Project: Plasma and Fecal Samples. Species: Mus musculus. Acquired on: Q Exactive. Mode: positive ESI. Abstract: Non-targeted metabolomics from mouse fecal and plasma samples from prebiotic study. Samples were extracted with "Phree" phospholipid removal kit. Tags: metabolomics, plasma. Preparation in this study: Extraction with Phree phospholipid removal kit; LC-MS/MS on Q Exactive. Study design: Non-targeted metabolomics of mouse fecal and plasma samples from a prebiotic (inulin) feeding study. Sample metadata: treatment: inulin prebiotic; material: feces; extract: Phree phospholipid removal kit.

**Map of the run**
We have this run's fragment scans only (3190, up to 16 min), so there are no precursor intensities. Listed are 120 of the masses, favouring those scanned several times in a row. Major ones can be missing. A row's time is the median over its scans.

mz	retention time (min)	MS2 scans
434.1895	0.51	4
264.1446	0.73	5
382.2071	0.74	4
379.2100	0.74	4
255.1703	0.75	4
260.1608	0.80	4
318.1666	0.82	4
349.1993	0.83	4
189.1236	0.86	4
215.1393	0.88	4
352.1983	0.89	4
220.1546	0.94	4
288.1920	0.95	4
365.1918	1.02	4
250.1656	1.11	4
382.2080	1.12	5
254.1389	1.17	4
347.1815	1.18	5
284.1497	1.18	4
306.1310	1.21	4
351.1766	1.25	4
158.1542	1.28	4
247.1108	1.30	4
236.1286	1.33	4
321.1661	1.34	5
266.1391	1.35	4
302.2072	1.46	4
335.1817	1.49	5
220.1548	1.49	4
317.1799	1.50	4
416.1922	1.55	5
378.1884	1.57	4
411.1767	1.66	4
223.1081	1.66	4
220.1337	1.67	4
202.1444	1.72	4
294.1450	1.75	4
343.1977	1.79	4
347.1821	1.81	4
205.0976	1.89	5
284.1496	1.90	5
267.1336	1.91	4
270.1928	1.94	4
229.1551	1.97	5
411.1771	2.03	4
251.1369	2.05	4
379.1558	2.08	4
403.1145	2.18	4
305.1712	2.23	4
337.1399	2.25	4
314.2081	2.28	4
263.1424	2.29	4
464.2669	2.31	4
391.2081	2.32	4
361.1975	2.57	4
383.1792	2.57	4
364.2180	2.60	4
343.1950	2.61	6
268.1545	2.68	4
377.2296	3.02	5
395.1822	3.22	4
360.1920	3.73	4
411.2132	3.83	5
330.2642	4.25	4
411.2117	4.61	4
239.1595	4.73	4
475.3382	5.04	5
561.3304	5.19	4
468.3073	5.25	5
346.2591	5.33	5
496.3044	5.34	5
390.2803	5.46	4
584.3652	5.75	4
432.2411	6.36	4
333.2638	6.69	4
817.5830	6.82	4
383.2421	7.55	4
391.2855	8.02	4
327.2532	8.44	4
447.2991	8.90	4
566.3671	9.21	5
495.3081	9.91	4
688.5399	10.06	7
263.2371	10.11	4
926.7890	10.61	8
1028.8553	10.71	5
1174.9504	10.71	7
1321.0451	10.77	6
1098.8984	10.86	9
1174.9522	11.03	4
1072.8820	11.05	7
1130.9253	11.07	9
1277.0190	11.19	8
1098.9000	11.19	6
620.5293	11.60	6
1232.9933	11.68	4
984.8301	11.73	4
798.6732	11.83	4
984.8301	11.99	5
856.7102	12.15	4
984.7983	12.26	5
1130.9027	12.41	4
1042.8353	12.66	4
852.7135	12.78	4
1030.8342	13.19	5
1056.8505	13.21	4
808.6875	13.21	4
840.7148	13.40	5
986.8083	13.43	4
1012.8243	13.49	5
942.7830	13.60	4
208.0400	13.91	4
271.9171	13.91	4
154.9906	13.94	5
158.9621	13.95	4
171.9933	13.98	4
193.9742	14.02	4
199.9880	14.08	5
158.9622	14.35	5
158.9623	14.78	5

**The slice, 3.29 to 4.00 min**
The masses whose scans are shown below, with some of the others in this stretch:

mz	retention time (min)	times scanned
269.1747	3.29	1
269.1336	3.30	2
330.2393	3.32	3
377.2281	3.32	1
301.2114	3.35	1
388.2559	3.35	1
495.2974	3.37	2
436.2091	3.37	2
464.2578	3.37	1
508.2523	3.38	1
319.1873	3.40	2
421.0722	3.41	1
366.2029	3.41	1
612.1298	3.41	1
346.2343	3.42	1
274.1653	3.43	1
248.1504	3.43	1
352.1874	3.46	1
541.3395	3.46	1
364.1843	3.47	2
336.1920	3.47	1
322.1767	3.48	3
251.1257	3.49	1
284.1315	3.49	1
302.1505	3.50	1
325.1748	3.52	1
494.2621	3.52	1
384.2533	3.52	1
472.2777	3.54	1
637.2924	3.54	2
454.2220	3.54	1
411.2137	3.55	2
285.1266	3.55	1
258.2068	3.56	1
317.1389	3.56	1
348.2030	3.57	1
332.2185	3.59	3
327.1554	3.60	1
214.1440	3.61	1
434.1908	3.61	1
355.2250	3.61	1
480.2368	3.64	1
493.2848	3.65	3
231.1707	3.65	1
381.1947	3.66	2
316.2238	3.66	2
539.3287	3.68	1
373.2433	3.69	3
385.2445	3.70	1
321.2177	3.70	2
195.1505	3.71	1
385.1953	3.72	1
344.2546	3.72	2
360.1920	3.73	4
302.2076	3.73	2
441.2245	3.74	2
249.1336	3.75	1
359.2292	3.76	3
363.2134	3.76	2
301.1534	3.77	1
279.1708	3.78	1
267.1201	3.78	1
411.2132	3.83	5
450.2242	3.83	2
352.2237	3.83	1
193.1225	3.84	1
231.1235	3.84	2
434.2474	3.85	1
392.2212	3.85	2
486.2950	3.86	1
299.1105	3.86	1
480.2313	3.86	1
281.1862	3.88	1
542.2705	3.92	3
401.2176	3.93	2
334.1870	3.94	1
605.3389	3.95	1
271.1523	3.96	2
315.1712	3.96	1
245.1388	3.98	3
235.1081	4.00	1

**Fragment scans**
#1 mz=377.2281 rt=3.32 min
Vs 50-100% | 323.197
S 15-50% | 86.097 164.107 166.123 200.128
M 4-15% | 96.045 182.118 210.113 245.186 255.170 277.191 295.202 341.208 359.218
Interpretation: C17H33N2O7+; most likely C17H32N2O7 as [M+H]+. No structure assigned.
Peak assignments:
  359.218: C17H31N2O6+ loss of H2O
  341.208: C17H29N2O5+ loss of 2 H2O
  323.197: C17H27N2O4+ loss of 3 H2O
  295.202: C16H27N2O3+
  277.191: C16H25N2O2+
  255.170: C13H23N2O3+
  245.186: C12H25N2O3+
  200.128: C10H18NO3+
  182.118: C10H16NO2+
  166.123: C10H16NO+
  164.107: C10H14NO+
  96.045: C5H6NO+
  86.097: C5H12N+

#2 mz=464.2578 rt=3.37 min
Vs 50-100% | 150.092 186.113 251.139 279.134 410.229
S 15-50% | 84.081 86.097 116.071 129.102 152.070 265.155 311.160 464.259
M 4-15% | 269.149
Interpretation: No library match. No formula scored well. Small ions: 116.071 C5H10NO2+, 86.097 C5H12N+, 84.081 C5H10N+.

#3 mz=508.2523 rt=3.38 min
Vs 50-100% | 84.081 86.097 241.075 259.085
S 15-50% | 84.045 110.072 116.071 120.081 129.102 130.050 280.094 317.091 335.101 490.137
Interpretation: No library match. No formula scored well. Small ions: 130.050 C5H8NO3+, 120.081 C8H10N+, 116.071 C5H10NO2+, 86.097 C5H12N+, 84.081 C5H10N+, 84.045 C4H6NO+.

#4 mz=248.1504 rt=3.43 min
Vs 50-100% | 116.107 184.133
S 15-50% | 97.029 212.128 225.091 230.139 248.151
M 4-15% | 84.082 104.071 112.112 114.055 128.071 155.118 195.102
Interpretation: Ion formula probably C11H22NO5+.
Peak assignments:
  248.151: C11H22NO5+ (precursor)
  230.139: C11H20NO4+ loss of H2O
  212.128: C11H18NO3+ loss of 2 H2O
  195.102: C11H15O3+ loss of 2 H2O + NH3
  184.133: C10H18NO2+ loss of CH2O2 + H2O
  128.071: C6H10NO2+
  116.107: C6H14NO+
  114.055: C5H8NO2+
  112.112: C7H14N+
  104.071: C4H10NO2+
  97.029: C5H5O2+
  84.082: C5H10N+

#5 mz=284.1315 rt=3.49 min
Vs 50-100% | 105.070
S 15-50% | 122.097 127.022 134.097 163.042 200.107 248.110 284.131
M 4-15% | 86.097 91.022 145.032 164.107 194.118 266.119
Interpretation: C14H22NO3S+; most likely C14H21NO3S as [M+H]+. No structure assigned.
Peak assignments:
  284.131: C14H22NO3S+ (precursor)
  248.110: C14H18NOS+ loss of 2 H2O
  200.107: C13H14NO+
  194.118: C11H16NO2+ loss of C3H6OS
  164.107: C10H14NO+
  163.042: C6H11O3S+
  145.032: C6H9O2S+
  134.097: C9H12N+
  127.022: C6H7OS+
  122.097: C8H12N+
  105.070: C8H9+
  91.022: C3H7OS+
  86.097: C5H12N+

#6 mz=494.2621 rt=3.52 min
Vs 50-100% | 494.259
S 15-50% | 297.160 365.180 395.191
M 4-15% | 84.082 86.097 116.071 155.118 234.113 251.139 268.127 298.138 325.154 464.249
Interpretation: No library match. No formula scored well. Small ions: 116.071 C5H10NO2+, 86.097 C5H12N+, 84.082 C5H10N+.

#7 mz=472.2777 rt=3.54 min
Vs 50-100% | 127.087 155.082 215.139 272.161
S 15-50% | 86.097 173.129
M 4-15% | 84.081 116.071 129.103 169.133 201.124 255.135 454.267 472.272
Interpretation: C21H38N5O7+; most likely C21H37N5O7 as [M+H]+. No structure assigned. Likely class: Polypeptides.
Peak assignments:
  454.267: C21H36N5O6+ loss of H2O
  272.161: C12H22N3O4+
  255.135: C12H19N2O4+
  215.139: C10H19N2O3+
  201.124: C9H17N2O3+
  173.129: C8H17N2O2+
  169.133: C9H17N2O+
  155.082: C7H11N2O2+
  129.103: C6H13N2O+
  127.087: C6H11N2O+
  116.071: C5H10NO2+
  86.097: C5H12N+
  84.081: C5H10N+

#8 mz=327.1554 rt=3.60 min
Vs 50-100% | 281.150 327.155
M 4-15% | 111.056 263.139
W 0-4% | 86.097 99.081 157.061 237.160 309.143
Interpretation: C15H23N2O6+; most likely C15H22N2O6 as [M+H]+. No structure assigned.
Peak assignments:
  327.155: C15H23N2O6+ (precursor)
  281.150: C14H21N2O4+ loss of CH2O2
  263.139: C14H19N2O3+ loss of CH2O2 + H2O
  157.061: C6H9N2O3+
  111.056: C5H7N2O+
  99.081: C6H11O+

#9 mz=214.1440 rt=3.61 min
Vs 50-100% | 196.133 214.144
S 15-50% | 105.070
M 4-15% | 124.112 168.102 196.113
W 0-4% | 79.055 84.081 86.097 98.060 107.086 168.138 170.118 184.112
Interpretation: Ion formula C11H20NO3+; adduct and structure open.
Peak assignments:
  214.144: C11H20NO3+ (precursor)
  196.133: C11H18NO2+ loss of H2O
  170.118: C9H16NO2+ loss of C2H4O
  168.102: C9H14NO2+ loss of C2H6O
  124.112: C8H14N+ loss of C3H6O3
  105.070: C8H9+

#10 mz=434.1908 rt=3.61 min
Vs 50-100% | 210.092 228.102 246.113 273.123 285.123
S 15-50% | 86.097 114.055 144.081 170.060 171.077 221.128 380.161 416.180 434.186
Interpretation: C21H28N3O7+; most likely C21H27N3O7 as [M+H]+. No structure assigned.
Peak assignments:
  380.161: C21H22N3O4+ loss of 3 H2O
  285.123: C16H17N2O3+
  273.123: C15H17N2O3+
  246.113: C14H16NO3+
  228.102: C14H14NO2+
  221.128: C12H17N2O2+
  210.092: C14H12NO+
  171.077: C7H11N2O3+
  170.060: C11H8NO+
  144.081: C10H10N+
  114.055: C5H8NO2+
  86.097: C5H12N+

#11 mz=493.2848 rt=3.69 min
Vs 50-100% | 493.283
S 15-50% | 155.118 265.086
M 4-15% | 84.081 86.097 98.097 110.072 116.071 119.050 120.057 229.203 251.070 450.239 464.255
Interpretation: Tentatively O=C1C2c3cc(ccc3OC2c2ccc(O)cc2)C2CC(O)=NCCCN1CCCCNCCCN2 or a related isomer (C28H36N4O4, [M+H]+).
Possible structures for C28H36N4O4 [M+H]+ (probability):
  O=C1C2c3cc(ccc3OC2c2ccc(O)cc2)C2CC(O)=NCCCN1CCCCNCCCN2: 35%
  O=C1CC2NCCCNCCCCN(CCCN1)C(=O)C=Cc1ccc(O)c(c1)Oc1ccc2cc1: 12%
  O=C1CC2NCCCNCCCCN(CCCN1)C(=O)C1c3c(cccc32)OC1c1ccc(O)cc1: 11%
  O=C1CC2NCCCCNCCCN(CCCN1)C(=O)C1c3cc2ccc3OC1c1ccc(O)cc1: 6%
  not listed: 36%
Peak assignments:
  493.283: C28H37N4O4+ (precursor)
  464.255: C27H34N3O4+ loss of CH3N
  450.239: C26H32N3O4+ loss of C2H5N
  265.086: C17H13O3+
  251.070: C16H11O3+
  229.203: C11H25N4O+
  155.118: C8H15N2O+
  120.057: C8H8O+•
  119.050: C8H7O+
  116.071: C5H10NO2+
  110.072: C5H8N3+
  98.097: C6H12N+
  86.097: C5H12N+
  84.081: C5H10N+

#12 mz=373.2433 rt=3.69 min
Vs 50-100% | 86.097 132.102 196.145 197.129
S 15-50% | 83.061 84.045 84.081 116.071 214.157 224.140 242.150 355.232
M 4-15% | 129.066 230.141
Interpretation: C17H33N4O5+; most likely C17H32N4O5 as [M+H]+. No structure assigned. A better scan would help confirm this.
Possible structures for C17H32N4O5 [M+H]+ (probability):
  Gln-Ile-Leu, CCC(C)C(NC(=O)C(N)CCC(N)=O)C(=O)NC(CC(C)C)C(=O)O: 6%
  Gln-Leu-Ile, CCC(C)C(NC(=O)C(CC(C)C)NC(=O)C(N)CCC(N)=O)C(=O)O: 4%
  Gln-Leu-Leu, CC(C)CC(NC(=O)C(CC(C)C)NC(=O)C(N)CCC(N)=O)C(=O)O: 4%
  not listed: 86%
Peak assignments:
  242.150: C11H20N3O3+
  224.140: C11H18N3O2+
  197.129: C10H17N2O2+
  196.145: C10H18N3O+
  132.102: C6H14NO2+
  129.066: C5H9N2O2+
  116.071: C5H10NO2+
  86.097: C5H12N+
  84.081: C5H10N+
  84.045: C4H6NO+
  83.061: C4H7N2+

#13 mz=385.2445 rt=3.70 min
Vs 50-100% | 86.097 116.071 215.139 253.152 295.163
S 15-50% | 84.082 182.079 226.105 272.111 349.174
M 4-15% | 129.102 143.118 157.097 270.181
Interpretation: Ion formula probably C18H33N4O5+.
Peak assignments:
  272.111: C10H16N4O5+•
  270.181: C13H24N3O3+
  253.152: C8H21N4O5+
  215.139: C10H19N2O3+
  182.079: C7H10N4O2+•
  157.097: C7H13N2O2+
  143.118: C7H15N2O+
  129.102: C6H13N2O+
  116.071: C5H10NO2+
  86.097: C5H12N+
  84.082: C5H10N+

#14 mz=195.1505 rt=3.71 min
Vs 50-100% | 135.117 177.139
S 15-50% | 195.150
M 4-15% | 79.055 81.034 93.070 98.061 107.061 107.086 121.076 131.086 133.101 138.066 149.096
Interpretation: Ion formula probably C11H19N2O+.
Peak assignments:
  195.150: C11H19N2O+ (precursor)
  177.139: C11H17N2+ loss of H2O
  149.096: C10H13O+ loss of CH6N2
  135.117: C10H15+ loss of CH4N2O
  133.101: C10H13+ loss of CH6N2O
  131.086: C10H11+
  121.076: C7H9N2+ loss of C4H10O
  107.086: C8H11+ loss of C3H8N2O
  107.061: C6H7N2+ loss of C5H12O
  98.061: C5H8NO+ loss of C6H11N
  93.070: C7H9+
  81.034: C5H5O+
  79.055: C6H7+

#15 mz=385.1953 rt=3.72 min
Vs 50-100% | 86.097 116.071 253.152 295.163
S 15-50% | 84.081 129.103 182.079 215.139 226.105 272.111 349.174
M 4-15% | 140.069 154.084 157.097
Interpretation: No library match. No formula scored well. Neutral losses: 2 H2O to 349.174, C5H8O4 to 253.152. Small ions: 129.103 C6H13N2O+, 116.071 C5H10NO2+, 86.097 C5H12N+, 84.081 C5H10N+.

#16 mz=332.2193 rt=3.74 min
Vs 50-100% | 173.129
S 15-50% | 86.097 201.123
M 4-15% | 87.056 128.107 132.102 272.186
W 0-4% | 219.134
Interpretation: C15H30N3O5+; most likely C15H29N3O5 as [M+H]+. No structure assigned. Likely class: Carboxylic acids and derivatives.
Possible structures for C15H29N3O5 [M+H]+ (probability):
  Ser-Ile-Ile, CCC(C)C(NC(=O)C(NC(=O)C(N)CO)C(C)CC)C(=O)O: 16%
  Ser-Ile-Leu, CCC(C)C(NC(=O)C(N)CO)C(=O)NC(CC(C)C)C(=O)O: 10%
  Ser-Leu-Leu, CC(C)CC(NC(=O)C(CC(C)C)NC(=O)C(N)CO)C(=O)O: 4%
  Ser-Leu-Ile, CCC(C)C(NC(=O)C(CC(C)C)NC(=O)C(N)CO)C(=O)O: 4%
  not listed: 66%
Peak assignments:
  272.186: C14H26NO4+ loss of CH4N2O
  201.123: C9H17N2O3+
  173.129: C8H17N2O2+
  132.102: C6H14NO2+
  128.107: C7H14NO+
  87.056: C3H7N2O+
  86.097: C5H12N+

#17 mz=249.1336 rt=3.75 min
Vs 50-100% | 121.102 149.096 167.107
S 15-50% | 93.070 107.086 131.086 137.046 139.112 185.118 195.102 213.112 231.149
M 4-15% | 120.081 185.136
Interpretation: Formula C11H20O6 ([M+H]+), rings plus double bonds: 2. No structure assigned.
Peak assignments:
  213.112: C11H17O4+ loss of 2 H2O
  195.102: C11H15O3+ loss of 3 H2O
  185.118: C10H17O3+ loss of CH2O2 + H2O
  167.107: C10H15O2+
  149.096: C10H13O+
  139.112: C9H15O+
  131.086: C10H11+
  121.102: C9H13+
  107.086: C8H11+
  93.070: C7H9+

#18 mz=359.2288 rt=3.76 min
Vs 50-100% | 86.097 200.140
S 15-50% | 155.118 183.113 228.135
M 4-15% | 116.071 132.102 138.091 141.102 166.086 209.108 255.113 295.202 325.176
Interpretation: Tentatively Asn-Leu-Ile, CCC(C)C(NC(=O)C(CC(C)C)NC(=O)C(N)CC(N)=O)C(=O)O or a related isomer (C16H30N4O5, [M+H]+). Likely class: Polypeptides.
Peak assignments:
  228.135: C10H18N3O3+
  200.140: C9H18N3O2+
  183.113: C9H15N2O2+
  166.086: C9H12NO2+
  155.118: C8H15N2O+
  141.102: C7H13N2O+
  138.091: C8H12NO+
  132.102: C6H14NO2+
  116.071: C5H10NO2+
  86.097: C5H12N+

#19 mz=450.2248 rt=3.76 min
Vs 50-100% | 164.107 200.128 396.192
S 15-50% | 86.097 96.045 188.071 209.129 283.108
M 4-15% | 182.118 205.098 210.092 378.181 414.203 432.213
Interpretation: C22H32N3O7+; most likely C22H31N3O7 as [M+H]+. No structure assigned.
Peak assignments:
  432.213: C22H30N3O6+ loss of H2O
  414.203: C22H28N3O5+ loss of 2 H2O
  396.192: C22H26N3O4+ loss of 3 H2O
  378.181: C22H24N3O3+
  210.092: C14H12NO+
  209.129: C11H17N2O2+
  205.098: C11H13N2O2+
  200.128: C10H18NO3+
  188.071: C11H10NO2+
  182.118: C10H16NO2+
  164.107: C10H14NO+
  96.045: C5H6NO+
  86.097: C5H12N+

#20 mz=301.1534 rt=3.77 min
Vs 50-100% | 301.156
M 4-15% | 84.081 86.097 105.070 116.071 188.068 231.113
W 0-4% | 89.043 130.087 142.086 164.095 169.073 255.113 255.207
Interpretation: Ion formula C17H21N2O3+; adduct and structure open.
Peak assignments:
  301.156: C17H21N2O3+ (precursor)
  255.113: C15H15N2O2+ loss of C2H6O
  231.113: C13H15N2O2+ loss of C4H6O
  169.073: C8H11NO3+•
  164.095: C9H12N2O+•
  142.086: C7H12NO2+
  130.087: C6H12NO2+
  116.071: C5H10NO2+
  105.070: C8H9+
  86.097: C5H12N+
  84.081: C5H10N+

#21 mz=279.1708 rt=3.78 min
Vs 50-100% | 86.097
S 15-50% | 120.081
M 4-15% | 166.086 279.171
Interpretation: [M+H]+ of C15H22N2O3; probably H-Leu-Phe-OH, CC(C)CC(N)C(=O)NC(Cc1ccccc1)C(=O)O or a near isomer. Likely class: Carboxylic acids and derivatives.
Possible structures for C15H22N2O3 [M+H]+ (probability):
  H-Leu-Phe-OH, CC(C)CC(N)C(=O)NC(Cc1ccccc1)C(=O)O: 28%
  H-Ile-Phe, CCC(C)C(N)C(=O)NC(Cc1ccccc1)C(=O)O: 6%
  not listed: 66%
Peak assignments:
  279.171: C15H23N2O3+ (precursor)
  166.086: C9H12NO2+
  120.081: C8H10N+
  86.097: C5H12N+

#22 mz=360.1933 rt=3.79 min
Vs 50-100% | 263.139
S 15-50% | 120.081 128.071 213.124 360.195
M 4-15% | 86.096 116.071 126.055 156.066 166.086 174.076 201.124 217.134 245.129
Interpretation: [M+H]+ of C19H25N3O4; probably Pro-Pro-Phe, O=C(O)C(Cc1ccccc1)NC(=O)C1CCCN1C(=O)C1CCCN1 or a near isomer. Likely class: Polypeptides.
Peak assignments:
  360.195: C19H26N3O4+ (precursor)
  263.139: C14H19N2O3+ loss of C5H7NO
  245.129: C14H17N2O2+
  217.134: C13H17N2O+
  213.124: C10H17N2O3+
  201.124: C9H17N2O3+
  174.076: C7H12NO4+
  166.086: C9H12NO2+
  156.066: C7H10NO3+
  128.071: C6H10NO2+
  126.055: C6H8NO2+
  120.081: C8H10N+
  116.071: C5H10NO2+
  86.096: C5H12N+

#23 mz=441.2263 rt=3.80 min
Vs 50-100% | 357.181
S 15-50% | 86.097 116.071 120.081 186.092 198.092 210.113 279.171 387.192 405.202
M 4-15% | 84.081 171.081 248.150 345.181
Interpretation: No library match. No formula scored well. Small ions: 120.081 C8H10N+, 116.071 C5H10NO2+, 86.097 C5H12N+, 84.081 C5H10N+.

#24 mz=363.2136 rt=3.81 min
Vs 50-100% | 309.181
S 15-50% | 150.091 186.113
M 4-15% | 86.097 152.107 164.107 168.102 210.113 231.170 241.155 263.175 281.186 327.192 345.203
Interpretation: C16H31N2O7+; most likely C16H30N2O7 as [M+H]+. No structure assigned.
Peak assignments:
  345.203: C16H29N2O6+ loss of H2O
  327.192: C16H27N2O5+ loss of 2 H2O
  309.181: C16H25N2O4+ loss of 3 H2O
  281.186: C15H25N2O3+
  263.175: C15H23N2O2+
  241.155: C12H21N2O3+
  231.170: C11H23N2O3+
  186.113: C9H16NO3+
  168.102: C9H14NO2+
  164.107: C10H14NO+
  152.107: C9H14NO+
  150.091: C9H12NO+
  86.097: C5H12N+

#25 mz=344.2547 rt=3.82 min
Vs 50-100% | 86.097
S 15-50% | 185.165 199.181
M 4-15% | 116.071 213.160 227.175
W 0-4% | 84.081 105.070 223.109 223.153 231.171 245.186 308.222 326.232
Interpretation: Tentatively Val-Leu-Ile, CCC(C)C(NC(=O)C(CC(C)C)NC(=O)C(N)C(C)C)C(=O)O or a related isomer (C17H33N3O4, [M+H]+). Likely class: Polypeptides.
Peak assignments:
  227.175: C12H23N2O2+
  213.160: C11H21N2O2+
  199.181: C11H23N2O+
  185.165: C10H21N2O+
  116.071: C5H10NO2+
  86.097: C5H12N+

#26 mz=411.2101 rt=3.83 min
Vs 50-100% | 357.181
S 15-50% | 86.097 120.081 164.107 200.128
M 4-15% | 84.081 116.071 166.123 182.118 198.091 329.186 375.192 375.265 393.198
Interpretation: C20H31N2O7+; most likely C20H30N2O7 as [M+H]+. No structure assigned. Likely class: Carboxylic acids and derivatives.
Peak assignments:
  375.192: C20H27N2O5+ loss of 2 H2O
  357.181: C20H25N2O4+ loss of 3 H2O
  329.186: C19H25N2O3+
  200.128: C10H18NO3+
  198.091: C13H12NO+
  182.118: C10H16NO2+
  166.123: C10H16NO+
  164.107: C10H14NO+
  120.081: C8H10N+
  116.071: C5H10NO2+
  86.097: C5H12N+
  84.081: C5H10N+

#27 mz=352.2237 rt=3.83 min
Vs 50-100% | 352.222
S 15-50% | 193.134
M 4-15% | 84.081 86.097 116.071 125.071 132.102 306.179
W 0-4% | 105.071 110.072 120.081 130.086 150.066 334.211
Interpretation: Ion formula probably C18H30N3O4+.
Peak assignments:
  352.222: C18H30N3O4+ (precursor)
  193.134: C11H17N2O+
  150.066: C7H8N3O+
  132.102: C6H14NO2+
  130.086: C6H12NO2+
  125.071: C6H9N2O+
  120.081: C8H10N+
  116.071: C5H10NO2+
  110.072: C5H8N3+
  105.071: C8H9+
  86.097: C5H12N+
  84.081: C5H10N+

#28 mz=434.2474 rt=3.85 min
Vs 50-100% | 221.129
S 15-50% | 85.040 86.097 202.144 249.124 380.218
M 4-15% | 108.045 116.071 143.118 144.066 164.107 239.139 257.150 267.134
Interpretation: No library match. Candidate ion formulas, none certain: C23H36N3O3S+ 0.24. Small ions: 144.066 C6H10NO3+, 116.071 C5H10NO2+, 108.045 C6H6NO+, 86.097 C5H12N+, 85.040 C3H5N2O+.

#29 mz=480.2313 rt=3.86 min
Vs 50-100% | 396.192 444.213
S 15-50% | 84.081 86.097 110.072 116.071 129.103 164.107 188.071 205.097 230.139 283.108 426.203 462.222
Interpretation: C23H34N3O8+; most likely C23H33N3O8 as [M+H]+. No structure assigned. Likely class: Carboxylic acids and derivatives.
Possible structures for C23H33N3O8 [M+H]+ (probability):
  CC(C)CC(NCC(=O)C(O)C(O)C(O)CO)C(=O)NC(Cc1c[nH]c2ccccc12)C(=O)O (in silico): 12%
  not listed: 88%
Peak assignments:
  444.213: C23H30N3O6+ loss of 2 H2O
  426.203: C23H28N3O5+ loss of 3 H2O
  396.192: C22H26N3O4+
  230.139: C11H20NO4+
  205.097: C11H13N2O2+
  188.071: C11H10NO2+
  164.107: C10H14NO+
  129.103: C6H13N2O+
  116.071: C5H10NO2+
  110.072: C5H8N3+
  86.097: C5H12N+
  84.081: C5H10N+

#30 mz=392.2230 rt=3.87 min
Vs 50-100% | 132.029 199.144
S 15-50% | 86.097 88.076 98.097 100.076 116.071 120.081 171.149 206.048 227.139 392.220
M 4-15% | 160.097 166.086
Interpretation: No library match. No formula scored well. Small ions: 160.097 C7H14NO3+, 120.081 C8H10N+, 116.071 C5H10NO2+, 100.076 C5H10NO+, 98.097 C6H12N+, 88.076 C4H10NO+, 86.097 C5H12N+.

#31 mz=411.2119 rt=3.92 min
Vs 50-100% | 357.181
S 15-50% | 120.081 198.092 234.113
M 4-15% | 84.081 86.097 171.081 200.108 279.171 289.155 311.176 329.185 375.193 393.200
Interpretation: C20H31N2O7+; most likely C20H30N2O7 as [M+H]+. No structure assigned. A better scan would help confirm this.
Peak assignments:
  375.193: C20H27N2O5+ loss of 2 H2O
  357.181: C20H25N2O4+ loss of 3 H2O
  329.185: C19H25N2O3+
  311.176: C19H23N2O2+
  289.155: C16H21N2O3+
  279.171: C15H23N2O3+
  234.113: C13H16NO3+
  200.108: C13H14NO+
  198.092: C13H12NO+
  171.081: C12H11O+
  120.081: C8H10N+
  86.097: C5H12N+
  84.081: C5H10N+

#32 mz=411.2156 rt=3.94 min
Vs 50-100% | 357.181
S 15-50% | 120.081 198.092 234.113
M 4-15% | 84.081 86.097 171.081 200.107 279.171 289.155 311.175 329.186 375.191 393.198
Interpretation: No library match. No formula scored well. Small ions: 120.081 C8H10N+, 86.097 C5H12N+, 84.081 C5H10N+.

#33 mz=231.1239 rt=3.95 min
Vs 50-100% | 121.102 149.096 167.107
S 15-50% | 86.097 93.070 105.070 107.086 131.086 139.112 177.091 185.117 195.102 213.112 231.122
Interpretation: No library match. No formula scored well. Neutral losses: CH2O2 to 185.117, 3 H2O to 177.091, CH2O2 + H2O to 167.107. Small ions: 139.112 C9H15O+, 121.102 C9H13+, 107.086 C8H11+, 93.070 C7H9+, 86.097 C5H12N+.

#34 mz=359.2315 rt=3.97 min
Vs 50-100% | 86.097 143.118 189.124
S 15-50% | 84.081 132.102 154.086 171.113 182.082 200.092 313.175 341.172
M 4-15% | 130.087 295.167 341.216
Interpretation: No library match. No formula scored well. Small ions: 143.118 C7H15N2O+, 132.102 C6H14NO2+, 130.087 C6H12NO2+, 86.097 C5H12N+, 84.081 C5H10N+.

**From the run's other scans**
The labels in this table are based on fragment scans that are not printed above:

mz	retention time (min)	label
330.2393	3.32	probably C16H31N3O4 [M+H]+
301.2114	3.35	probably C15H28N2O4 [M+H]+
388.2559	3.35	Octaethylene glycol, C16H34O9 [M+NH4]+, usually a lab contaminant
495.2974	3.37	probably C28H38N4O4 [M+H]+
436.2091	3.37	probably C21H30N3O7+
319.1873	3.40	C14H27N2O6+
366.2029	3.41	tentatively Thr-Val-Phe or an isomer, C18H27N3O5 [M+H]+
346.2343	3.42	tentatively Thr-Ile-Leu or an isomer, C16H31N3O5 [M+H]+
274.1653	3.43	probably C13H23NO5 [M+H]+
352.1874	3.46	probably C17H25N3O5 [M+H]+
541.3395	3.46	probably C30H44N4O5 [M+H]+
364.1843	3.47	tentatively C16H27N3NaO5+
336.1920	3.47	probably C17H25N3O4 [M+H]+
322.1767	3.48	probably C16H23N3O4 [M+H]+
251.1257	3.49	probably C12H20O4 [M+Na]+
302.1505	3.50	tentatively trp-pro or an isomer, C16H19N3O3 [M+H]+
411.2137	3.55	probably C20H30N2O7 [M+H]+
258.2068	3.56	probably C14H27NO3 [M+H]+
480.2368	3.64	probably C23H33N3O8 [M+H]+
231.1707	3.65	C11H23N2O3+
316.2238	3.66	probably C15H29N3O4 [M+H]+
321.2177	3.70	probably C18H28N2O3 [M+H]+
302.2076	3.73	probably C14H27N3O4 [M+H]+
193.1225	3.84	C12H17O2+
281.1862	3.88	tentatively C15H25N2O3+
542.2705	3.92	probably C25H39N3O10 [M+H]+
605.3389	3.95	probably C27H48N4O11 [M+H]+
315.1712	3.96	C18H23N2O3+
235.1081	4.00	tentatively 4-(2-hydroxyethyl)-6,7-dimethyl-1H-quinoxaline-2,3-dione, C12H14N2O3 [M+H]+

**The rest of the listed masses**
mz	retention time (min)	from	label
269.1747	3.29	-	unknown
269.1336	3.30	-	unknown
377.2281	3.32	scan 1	probably C17H32N2O7 [M+H]+
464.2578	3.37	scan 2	unknown
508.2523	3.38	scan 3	unknown
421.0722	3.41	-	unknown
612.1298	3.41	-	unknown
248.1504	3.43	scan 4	tentatively C11H22NO5+
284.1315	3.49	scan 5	probably C14H21NO3S [M+H]+
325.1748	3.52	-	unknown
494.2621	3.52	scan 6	unknown
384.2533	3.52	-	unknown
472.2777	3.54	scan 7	probably C21H37N5O7 [M+H]+
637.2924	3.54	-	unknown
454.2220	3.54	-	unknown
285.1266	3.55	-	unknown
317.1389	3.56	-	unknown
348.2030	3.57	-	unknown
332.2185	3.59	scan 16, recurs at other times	probably C15H29N3O5 [M+H]+ (perhaps background, or a peak's tail)
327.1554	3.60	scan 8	probably C15H22N2O6 [M+H]+
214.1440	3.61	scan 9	C11H20NO3+
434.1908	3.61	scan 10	probably C21H27N3O7 [M+H]+
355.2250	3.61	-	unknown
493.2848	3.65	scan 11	tentatively O=C1C2c3cc(ccc3OC2c2ccc(O)cc2)C2CC(O)=NCCCN1CCCCNCCCN2 or an isomer, C28H36N4O4 [M+H]+
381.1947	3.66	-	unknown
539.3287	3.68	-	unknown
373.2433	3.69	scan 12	probably C17H32N4O5 [M+H]+
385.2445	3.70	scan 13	tentatively C18H33N4O5+
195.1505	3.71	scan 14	tentatively C11H19N2O+
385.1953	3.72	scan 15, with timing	probably [M+Na]+ of the molecule that gives 363.2134 (C16H30N2O7)
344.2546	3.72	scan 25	tentatively Val-Leu-Ile or an isomer, C17H33N3O4 [M+H]+
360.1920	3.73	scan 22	likely Pro-Pro-Phe or an isomer, C19H25N3O4 [M+H]+
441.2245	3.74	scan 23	unknown
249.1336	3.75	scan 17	probably C11H20O6 [M+H]+
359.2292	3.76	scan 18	tentatively Asn-Leu-Ile or an isomer, C16H30N4O5 [M+H]+
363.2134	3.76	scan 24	probably C16H30N2O7 [M+H]+
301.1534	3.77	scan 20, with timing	C17H21N2O3+, though it may just be [M+Na]+ of the molecule that gives 279.1708 (likely H-Leu-Phe-OH or an isomer)
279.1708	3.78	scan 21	likely H-Leu-Phe-OH or an isomer, C15H22N2O3 [M+H]+
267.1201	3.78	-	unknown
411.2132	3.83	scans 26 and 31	probably C20H30N2O7 [M+H]+
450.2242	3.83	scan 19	probably C22H31N3O7 [M+H]+
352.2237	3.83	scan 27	tentatively C18H30N3O4+
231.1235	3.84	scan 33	unknown
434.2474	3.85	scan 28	unknown
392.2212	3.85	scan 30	unknown
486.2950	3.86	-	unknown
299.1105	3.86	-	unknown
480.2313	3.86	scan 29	probably C23H33N3O8 [M+H]+
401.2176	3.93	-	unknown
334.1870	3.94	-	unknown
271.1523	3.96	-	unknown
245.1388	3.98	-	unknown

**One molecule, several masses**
- At 3.76 min, 2 masses probably come from one molecule, C16H30N2O7: 363.2134 [M+H]+ and 385.1953 [M+Na]+.